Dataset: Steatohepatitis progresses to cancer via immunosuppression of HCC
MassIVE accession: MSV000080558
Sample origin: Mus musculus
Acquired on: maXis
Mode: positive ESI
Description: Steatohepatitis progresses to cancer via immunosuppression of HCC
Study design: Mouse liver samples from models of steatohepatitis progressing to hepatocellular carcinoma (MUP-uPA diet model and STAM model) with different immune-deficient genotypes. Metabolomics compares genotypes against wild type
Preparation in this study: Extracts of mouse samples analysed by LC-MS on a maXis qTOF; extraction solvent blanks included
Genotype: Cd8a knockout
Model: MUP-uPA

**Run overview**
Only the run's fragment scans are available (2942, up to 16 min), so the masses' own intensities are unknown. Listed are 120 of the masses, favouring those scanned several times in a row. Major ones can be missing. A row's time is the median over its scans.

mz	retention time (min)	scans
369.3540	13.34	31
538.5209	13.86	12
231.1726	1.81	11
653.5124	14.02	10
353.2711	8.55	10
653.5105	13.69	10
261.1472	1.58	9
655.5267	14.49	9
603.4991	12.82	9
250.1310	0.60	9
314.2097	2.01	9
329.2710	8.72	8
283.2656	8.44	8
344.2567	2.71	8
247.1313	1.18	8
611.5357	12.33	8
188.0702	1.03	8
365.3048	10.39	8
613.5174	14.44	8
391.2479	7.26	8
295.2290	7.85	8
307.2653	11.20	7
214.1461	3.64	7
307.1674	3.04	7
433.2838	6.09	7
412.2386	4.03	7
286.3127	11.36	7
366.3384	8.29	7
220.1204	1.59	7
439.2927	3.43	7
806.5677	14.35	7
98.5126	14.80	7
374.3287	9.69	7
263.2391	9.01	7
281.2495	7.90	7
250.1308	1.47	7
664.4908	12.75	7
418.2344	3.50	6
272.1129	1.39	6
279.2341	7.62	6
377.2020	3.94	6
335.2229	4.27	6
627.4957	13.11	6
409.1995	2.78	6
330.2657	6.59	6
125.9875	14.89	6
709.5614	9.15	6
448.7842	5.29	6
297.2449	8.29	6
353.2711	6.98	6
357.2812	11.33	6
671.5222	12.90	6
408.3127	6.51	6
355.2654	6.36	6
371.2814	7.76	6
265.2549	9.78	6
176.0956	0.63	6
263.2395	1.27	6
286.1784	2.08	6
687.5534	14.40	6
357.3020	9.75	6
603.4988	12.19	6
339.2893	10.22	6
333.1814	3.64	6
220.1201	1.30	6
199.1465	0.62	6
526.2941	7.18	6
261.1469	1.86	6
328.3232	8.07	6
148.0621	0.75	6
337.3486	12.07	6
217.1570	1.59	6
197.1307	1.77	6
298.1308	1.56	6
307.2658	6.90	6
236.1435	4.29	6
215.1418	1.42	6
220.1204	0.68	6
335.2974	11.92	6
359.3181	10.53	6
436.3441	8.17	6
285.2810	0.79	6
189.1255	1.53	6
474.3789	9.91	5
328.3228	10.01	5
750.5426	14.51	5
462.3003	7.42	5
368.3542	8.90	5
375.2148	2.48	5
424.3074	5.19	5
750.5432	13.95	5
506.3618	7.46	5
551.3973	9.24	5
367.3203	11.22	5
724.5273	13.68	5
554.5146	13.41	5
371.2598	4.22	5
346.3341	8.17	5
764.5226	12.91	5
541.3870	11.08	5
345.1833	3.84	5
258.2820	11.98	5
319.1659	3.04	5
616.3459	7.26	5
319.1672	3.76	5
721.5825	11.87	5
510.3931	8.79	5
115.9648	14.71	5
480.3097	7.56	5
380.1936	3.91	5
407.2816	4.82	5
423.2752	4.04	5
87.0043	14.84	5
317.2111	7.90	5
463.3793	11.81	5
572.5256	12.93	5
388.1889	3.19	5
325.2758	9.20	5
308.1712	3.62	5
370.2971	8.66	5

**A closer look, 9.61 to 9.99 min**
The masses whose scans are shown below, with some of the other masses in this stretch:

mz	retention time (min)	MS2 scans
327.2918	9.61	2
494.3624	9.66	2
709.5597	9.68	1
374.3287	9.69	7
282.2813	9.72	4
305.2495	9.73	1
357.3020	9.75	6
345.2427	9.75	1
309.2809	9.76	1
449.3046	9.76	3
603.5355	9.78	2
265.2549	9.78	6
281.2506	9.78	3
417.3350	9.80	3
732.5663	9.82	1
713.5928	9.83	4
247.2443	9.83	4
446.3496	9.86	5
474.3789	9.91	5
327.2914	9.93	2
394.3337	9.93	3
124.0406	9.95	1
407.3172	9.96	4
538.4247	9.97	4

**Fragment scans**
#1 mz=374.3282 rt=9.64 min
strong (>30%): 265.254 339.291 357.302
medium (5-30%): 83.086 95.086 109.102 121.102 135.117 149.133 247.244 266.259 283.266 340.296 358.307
[M+NH4]+ of MG 18:1, C21H40O4. (p = 0.93).
Assigned peaks:
357.302 C21H41O4+ loss of NH3
339.291 C21H39O3+ loss of H2O + NH3
283.266 C18H35O2+ loss of C3H9NO2
265.254 C18H33O+
247.244 C18H31+
149.133 C11H17+
135.117 C10H15+
121.102 C9H13+
109.102 C8H13+
95.086 C7H11+
83.086 C6H11+

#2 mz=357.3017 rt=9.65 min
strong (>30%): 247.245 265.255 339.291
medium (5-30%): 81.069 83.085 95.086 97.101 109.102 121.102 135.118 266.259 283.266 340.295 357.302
Comes out with scan 1, and together they fit one molecule, C21H40O4, as [M+NH4]+ there and [M+H]+ here. Lipid MG 18:1 (C21H40O4, [M+H]+), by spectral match.
Assigned peaks:
339.291 C21H39O3+ loss of H2O
283.266 C18H35O2+ loss of C3H6O2
265.255 C18H33O+ loss of C3H8O3
247.245 C18H31+
135.118 C10H15+
121.102 C9H13+
109.102 C8H13+
97.101 C7H13+
95.086 C7H11+
83.085 C6H11+
81.069 C6H9+

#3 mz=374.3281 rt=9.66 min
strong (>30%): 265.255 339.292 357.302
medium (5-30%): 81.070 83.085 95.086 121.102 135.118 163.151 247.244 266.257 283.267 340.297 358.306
[M+NH4]+ of MG 18:1, C21H40O4. (p = 0.93).
Assigned peaks:
357.302 C21H41O4+ loss of NH3
339.292 C21H39O3+ loss of H2O + NH3
283.267 C18H35O2+ loss of C3H9NO2
265.255 C18H33O+
247.244 C18H31+
163.151 C12H19+
135.118 C10H15+
121.102 C9H13+
95.086 C7H11+
83.085 C6H11+
81.070 C6H9+

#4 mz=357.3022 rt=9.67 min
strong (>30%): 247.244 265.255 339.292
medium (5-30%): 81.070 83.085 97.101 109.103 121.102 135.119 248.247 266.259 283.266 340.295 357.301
Appears at about the same time as scan 1, and together they fit one molecule, C21H40O4, as [M+NH4]+ there and [M+H]+ here. C21H40O4, seen as [M+H]+: MG 18:1.
Assigned peaks:
357.301 C21H41O4+ precursor
339.292 C21H39O3+ loss of H2O
283.266 C18H35O2+ loss of C3H6O2
265.255 C18H33O+ loss of C3H8O3
247.244 C18H31+
135.119 C10H15+
121.102 C9H13+
109.103 C8H13+
97.101 C7H13+
83.085 C6H11+
81.070 C6H9+

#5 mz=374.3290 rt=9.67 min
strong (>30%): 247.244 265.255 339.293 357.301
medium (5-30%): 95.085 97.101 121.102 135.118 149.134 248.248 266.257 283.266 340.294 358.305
[M+NH4]+ of MG 18:1, C21H40O4. (p = 0.93).
Assigned peaks:
357.301 C21H41O4+ loss of NH3
339.293 C21H39O3+ loss of H2O + NH3
283.266 C18H35O2+ loss of C3H9NO2
265.255 C18H33O+
247.244 C18H31+
149.134 C11H17+
135.118 C10H15+
121.102 C9H13+
97.101 C7H13+
95.085 C7H11+

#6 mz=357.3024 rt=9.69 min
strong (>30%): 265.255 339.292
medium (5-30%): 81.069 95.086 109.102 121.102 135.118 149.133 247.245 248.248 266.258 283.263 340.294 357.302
Elutes with scan 1, and together they fit one molecule, C21H40O4, as [M+NH4]+ there and [M+H]+ here. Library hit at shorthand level: MG 18:1 | C21H40O4 | [M+H]+.
Assigned peaks:
357.302 C21H41O4+ precursor
339.292 C21H39O3+ loss of H2O
283.263 C18H35O2+ loss of C3H6O2
265.255 C18H33O+ loss of C3H8O3
247.245 C18H31+
149.133 C11H17+
135.118 C10H15+
121.102 C9H13+
109.102 C8H13+
95.086 C7H11+
81.069 C6H9+

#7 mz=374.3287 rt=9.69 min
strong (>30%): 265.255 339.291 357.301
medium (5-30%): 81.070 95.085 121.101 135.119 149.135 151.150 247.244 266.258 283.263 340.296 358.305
[M+NH4]+ of MG 18:1, C21H40O4. (p = 0.93).
Assigned peaks:
357.301 C21H41O4+ loss of NH3
339.291 C21H39O3+ loss of H2O + NH3
283.263 C18H35O2+ loss of C3H9NO2
265.255 C18H33O+
247.244 C18H31+
151.150 C11H19+
135.119 C10H15+
121.101 C9H13+
95.085 C7H11+
81.070 C6H9+

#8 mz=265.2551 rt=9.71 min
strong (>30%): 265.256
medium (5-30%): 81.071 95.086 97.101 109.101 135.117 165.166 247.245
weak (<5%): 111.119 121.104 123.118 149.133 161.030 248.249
Ion formula C18H33O+; adduct and structure open. (p = 1.00).
Assigned peaks:
265.256 C18H33O+ precursor
247.245 C18H31+ loss of H2O
165.166 C12H21+
149.133 C11H17+
135.117 C10H15+
123.118 C9H15+
121.104 C9H13+
111.119 C8H15+
109.101 C8H13+
97.101 C7H13+
95.086 C7H11+
81.071 C6H9+

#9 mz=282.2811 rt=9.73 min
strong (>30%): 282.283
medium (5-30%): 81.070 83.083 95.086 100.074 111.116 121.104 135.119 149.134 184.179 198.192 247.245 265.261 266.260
Ion formula probably C18H36NO+.

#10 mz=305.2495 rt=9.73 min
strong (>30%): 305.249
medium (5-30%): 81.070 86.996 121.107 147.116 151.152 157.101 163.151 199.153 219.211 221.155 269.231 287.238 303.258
Ion formula C20H33O2+; adduct and structure open.

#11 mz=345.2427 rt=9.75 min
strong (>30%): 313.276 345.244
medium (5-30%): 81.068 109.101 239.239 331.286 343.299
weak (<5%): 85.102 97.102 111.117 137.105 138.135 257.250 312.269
Ion formula probably C20H34NaO3+. This ion alone may not settle the call.

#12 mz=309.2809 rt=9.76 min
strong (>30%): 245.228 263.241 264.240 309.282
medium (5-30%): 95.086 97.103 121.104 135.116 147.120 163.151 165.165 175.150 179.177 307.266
C20H37O2+; most likely C20H36O2 as [M+H]+. No structure assigned. (p = 0.82).
Assigned peaks:
309.282 C20H37O2+ precursor
263.241 C18H31O+ loss of C2H6O
245.228 C18H29+
165.165 C12H21+
147.120 C11H15+
135.116 C10H15+
97.103 C7H13+
95.086 C7H11+

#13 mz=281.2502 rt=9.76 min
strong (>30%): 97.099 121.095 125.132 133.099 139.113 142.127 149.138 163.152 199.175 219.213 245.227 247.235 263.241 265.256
Ion formula probably C18H33O2+. Much of the strong signal is not assigned to this ion.

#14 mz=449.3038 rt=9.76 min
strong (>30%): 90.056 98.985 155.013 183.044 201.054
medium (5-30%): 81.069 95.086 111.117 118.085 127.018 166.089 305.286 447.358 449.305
Ion formula probably C23H46O6P+.

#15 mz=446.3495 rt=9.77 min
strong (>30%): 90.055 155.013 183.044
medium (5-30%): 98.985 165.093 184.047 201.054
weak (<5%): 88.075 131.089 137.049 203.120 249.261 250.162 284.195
Ion formula probably C24H48NO6+. A better scan would help confirm this.

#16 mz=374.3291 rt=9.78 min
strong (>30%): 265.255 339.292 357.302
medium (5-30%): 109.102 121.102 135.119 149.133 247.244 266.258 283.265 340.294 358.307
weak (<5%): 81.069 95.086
[M+NH4]+ of MG 18:1, C21H40O4. (p = 0.93).
Assigned peaks:
357.302 C21H41O4+ loss of NH3
339.292 C21H39O3+ loss of H2O + NH3
283.265 C18H35O2+ loss of C3H9NO2
265.255 C18H33O+
247.244 C18H31+
149.133 C11H17+
135.119 C10H15+
121.102 C9H13+
109.102 C8H13+
95.086 C7H11+
81.069 C6H9+

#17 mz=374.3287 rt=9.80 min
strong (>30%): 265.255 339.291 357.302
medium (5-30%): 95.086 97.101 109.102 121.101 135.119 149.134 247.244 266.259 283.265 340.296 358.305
[M+NH4]+ of MG 18:1, C21H40O4. (p = 0.93).
Assigned peaks:
357.302 C21H41O4+ loss of NH3
339.291 C21H39O3+ loss of H2O + NH3
283.265 C18H35O2+ loss of C3H9NO2
265.255 C18H33O+
247.244 C18H31+
149.134 C11H17+
135.119 C10H15+
121.101 C9H13+
109.102 C8H13+
97.101 C7H13+
95.086 C7H11+

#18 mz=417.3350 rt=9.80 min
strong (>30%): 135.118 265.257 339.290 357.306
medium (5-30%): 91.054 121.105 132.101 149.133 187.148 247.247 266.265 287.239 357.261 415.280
C27H45O3+; most likely C27H44O3 as [M+H]+. No structure assigned. A better scan would help confirm this. (p = 0.76).
Assigned peaks:
339.290 C21H39O3+ loss of C6H6
287.239 C20H31O+
265.257 C18H33O+
187.148 C14H19+
149.133 C11H17+
135.118 C10H15+
91.054 C7H7+
Candidates for C27H44O3 [M+H]+, with the chance of each:
Calcitriol, C=C1C(=CC=C2CCCC3(C)C2CCC3C(C)CCCC(C)(C)O)CC(O)CC1O: 0.27
Tacalcitol, C=C1C(=CC=C2CCCC3(C)C2CCC3C(C)CCC(O)C(C)C)CC(O)CC1O: 0.10
Secalciferol, C=C1CCC(O)CC1=CC=C1CCCC2(C)C1CCC2C(C)CCC(O)C(C)(C)O: 0.06
other: 0.57

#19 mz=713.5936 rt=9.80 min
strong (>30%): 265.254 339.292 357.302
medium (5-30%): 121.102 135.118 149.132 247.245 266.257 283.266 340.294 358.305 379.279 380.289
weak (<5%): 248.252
Ion formula C42H81O8+; adduct and structure open. (p = 0.99).
Assigned peaks:
357.302 C21H41O4+
339.292 C21H39O3+
283.266 C18H35O2+
265.254 C18H33O+
247.245 C18H31+
149.132 C11H17+
135.118 C10H15+
121.102 C9H13+

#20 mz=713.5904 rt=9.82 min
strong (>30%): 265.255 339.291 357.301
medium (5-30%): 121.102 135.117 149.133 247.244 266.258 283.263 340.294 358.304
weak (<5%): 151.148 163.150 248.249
Ion formula C42H81O8+; adduct and structure open. (p = 0.99).
Assigned peaks:
357.301 C21H41O4+
339.291 C21H39O3+
283.263 C18H35O2+
265.255 C18H33O+
247.244 C18H31+
149.133 C11H17+
135.117 C10H15+
121.102 C9H13+

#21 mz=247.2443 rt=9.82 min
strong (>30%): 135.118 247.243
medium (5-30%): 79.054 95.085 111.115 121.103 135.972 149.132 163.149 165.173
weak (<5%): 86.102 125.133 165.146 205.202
Ion formula probably C18H31+. May be an in-source fragment. (p = 0.80).
Assigned peaks:
247.243 C18H31+ precursor
163.149 C12H19+ loss of C6H12
149.132 C11H17+ loss of C7H14
135.118 C10H15+
125.133 C9H17+
121.103 C9H13+
95.085 C7H11+
79.054 C6H7+

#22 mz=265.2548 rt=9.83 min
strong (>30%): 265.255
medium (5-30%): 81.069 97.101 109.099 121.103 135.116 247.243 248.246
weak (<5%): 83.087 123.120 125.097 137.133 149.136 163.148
Ion formula C18H33O+; adduct and structure open. (p = 1.00).
Assigned peaks:
265.255 C18H33O+ precursor
247.243 C18H31+ loss of H2O
163.148 C12H19+
137.133 C10H17+
135.116 C10H15+
125.097 C8H13O+
121.103 C9H13+
97.101 C7H13+
83.087 C6H11+
81.069 C6H9+

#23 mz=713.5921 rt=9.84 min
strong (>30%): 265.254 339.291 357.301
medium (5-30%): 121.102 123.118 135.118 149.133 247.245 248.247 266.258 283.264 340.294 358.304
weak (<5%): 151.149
Ion formula C42H81O8+; adduct and structure open. (p = 0.99). Class: Glycerolipids.
Assigned peaks:
357.301 C21H41O4+
339.291 C21H39O3+
283.264 C18H35O2+
265.254 C18H33O+
247.245 C18H31+
149.133 C11H17+
135.118 C10H15+
123.118 C9H15+
121.102 C9H13+

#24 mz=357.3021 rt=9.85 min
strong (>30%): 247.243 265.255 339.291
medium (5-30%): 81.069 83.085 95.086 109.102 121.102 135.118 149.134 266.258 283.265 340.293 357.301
This mass peaks at the same time as that of scan 1, and together they fit one molecule, C21H40O4, as [M+NH4]+ there and [M+H]+ here. MG 18:1, C21H40O4, [M+H]+ (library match).
Assigned peaks:
357.301 C21H41O4+ precursor
339.291 C21H39O3+ loss of H2O
283.265 C18H35O2+ loss of C3H6O2
265.255 C18H33O+ loss of C3H8O3
247.243 C18H31+
149.134 C11H17+
135.118 C10H15+
121.102 C9H13+
109.102 C8H13+
95.086 C7H11+
83.085 C6H11+
81.069 C6H9+

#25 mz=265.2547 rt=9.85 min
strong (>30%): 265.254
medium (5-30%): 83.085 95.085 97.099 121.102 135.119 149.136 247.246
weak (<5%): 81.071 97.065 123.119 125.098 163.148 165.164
Ion formula C18H33O+; adduct and structure open. A better scan would help confirm this. (p = 0.98).
Assigned peaks:
265.254 C18H33O+ precursor
247.246 C18H31+ loss of H2O
165.164 C12H21+
163.148 C12H19+
135.119 C10H15+
125.098 C8H13O+
123.119 C9H15+
121.102 C9H13+
97.065 C6H9O+
95.085 C7H11+
83.085 C6H11+
81.071 C6H9+

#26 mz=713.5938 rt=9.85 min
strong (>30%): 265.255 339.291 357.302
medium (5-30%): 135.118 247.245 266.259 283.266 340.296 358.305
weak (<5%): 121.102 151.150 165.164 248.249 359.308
Ion formula C42H81O8+; adduct and structure open. (p = 0.99).
Assigned peaks:
357.302 C21H41O4+
339.291 C21H39O3+
283.266 C18H35O2+
265.255 C18H33O+
247.245 C18H31+
135.118 C10H15+

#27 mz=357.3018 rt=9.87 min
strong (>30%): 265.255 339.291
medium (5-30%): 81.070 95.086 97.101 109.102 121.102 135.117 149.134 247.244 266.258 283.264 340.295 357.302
This mass peaks at the same time as that of scan 1, and together they fit one molecule, C21H40O4, as [M+NH4]+ there and [M+H]+ here. MG 18:1, C21H40O4, [M+H]+ (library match).
Assigned peaks:
357.302 C21H41O4+ precursor
339.291 C21H39O3+ loss of H2O
283.264 C18H35O2+ loss of C3H6O2
265.255 C18H33O+ loss of C3H8O3
247.244 C18H31+
149.134 C11H17+
135.117 C10H15+
121.102 C9H13+
109.102 C8H13+
97.101 C7H13+
95.086 C7H11+
81.070 C6H9+

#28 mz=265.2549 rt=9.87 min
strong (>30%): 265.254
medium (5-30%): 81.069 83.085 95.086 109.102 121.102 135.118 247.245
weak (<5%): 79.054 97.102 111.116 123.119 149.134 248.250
Ion formula C18H33O+; adduct and structure open. May be an in-source fragment. (p = 1.00).
Assigned peaks:
265.254 C18H33O+ precursor
247.245 C18H31+ loss of H2O
149.134 C11H17+
135.118 C10H15+
123.119 C9H15+
121.102 C9H13+
111.116 C8H15+
109.102 C8H13+
97.102 C7H13+
95.086 C7H11+
83.085 C6H11+
81.069 C6H9+
79.054 C6H7+

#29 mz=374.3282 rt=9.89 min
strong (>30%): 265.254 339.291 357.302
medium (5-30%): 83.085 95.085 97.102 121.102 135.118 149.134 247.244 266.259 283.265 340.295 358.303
[M+NH4]+ of MG 18:1, C21H40O4. (p = 0.93).
Assigned peaks:
357.302 C21H41O4+ loss of NH3
339.291 C21H39O3+ loss of H2O + NH3
283.265 C18H35O2+ loss of C3H9NO2
265.254 C18H33O+
247.244 C18H31+
149.134 C11H17+
135.118 C10H15+
121.102 C9H13+
97.102 C7H13+
95.085 C7H11+
83.085 C6H11+

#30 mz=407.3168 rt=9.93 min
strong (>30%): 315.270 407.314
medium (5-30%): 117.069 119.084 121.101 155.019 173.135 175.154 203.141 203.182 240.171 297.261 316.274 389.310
Tentatively the lipid MG 22:4 (C25H42O4, [M+H]+). (p = 0.52).
Assigned peaks:
407.314 C25H43O4+ precursor
389.310 C25H41O3+ loss of H2O
315.270 C22H35O+ loss of C3H8O3
297.261 C22H33+
203.182 C15H23+
173.135 C13H17+
121.101 C9H13+
117.069 C9H9+

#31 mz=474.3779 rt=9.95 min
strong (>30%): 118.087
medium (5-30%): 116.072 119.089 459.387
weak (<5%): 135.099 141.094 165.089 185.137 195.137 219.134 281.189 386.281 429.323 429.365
Ion formula probably C26H52NO6+. A better scan would help confirm this. (p = 0.80).
Assigned peaks:
118.087 C5H12NO2+
116.072 C5H10NO2+

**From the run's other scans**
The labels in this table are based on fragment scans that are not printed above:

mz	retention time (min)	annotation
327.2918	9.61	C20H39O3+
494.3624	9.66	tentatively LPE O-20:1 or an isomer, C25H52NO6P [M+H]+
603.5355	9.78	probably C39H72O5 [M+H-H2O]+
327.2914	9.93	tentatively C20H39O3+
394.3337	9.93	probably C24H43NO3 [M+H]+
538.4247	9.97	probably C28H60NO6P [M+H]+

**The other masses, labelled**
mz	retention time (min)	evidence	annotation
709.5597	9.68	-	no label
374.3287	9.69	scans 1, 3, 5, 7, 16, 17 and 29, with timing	probably [M+NH4]+ of the molecule that gives 357.3020 (putatively MG 18:1)
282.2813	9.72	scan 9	tentatively C18H36NO+
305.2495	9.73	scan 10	probably C20H33O2+
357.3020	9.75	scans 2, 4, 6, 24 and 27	putatively MG 18:1, C21H40O4 [M+H]+
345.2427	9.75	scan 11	tentatively C20H34NaO3+
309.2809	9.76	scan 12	probably C20H36O2 [M+H]+
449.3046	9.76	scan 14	tentatively C23H46O6P+
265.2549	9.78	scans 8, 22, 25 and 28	C18H33O+
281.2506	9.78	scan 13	tentatively C18H33O2+ (the spectrum may be mixed)
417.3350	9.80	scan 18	probably C27H44O3 [M+H]+
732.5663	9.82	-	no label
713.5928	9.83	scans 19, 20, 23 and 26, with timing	probably [2M+H]+ of the molecule that gives 357.3020 (putatively MG 18:1)
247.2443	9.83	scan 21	tentatively C18H31+
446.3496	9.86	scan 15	tentatively C24H48NO6+
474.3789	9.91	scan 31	tentatively C26H52NO6+
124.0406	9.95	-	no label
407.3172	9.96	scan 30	tentatively MG 22:4, C25H42O4 [M+H]+

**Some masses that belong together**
- At 9.75 min, 3 masses probably come from one molecule, putatively MG 18:1 (C21H40O4): 357.3020 [M+H]+, 374.3287 [M+NH4]+ and 713.5928 [2M+H]+.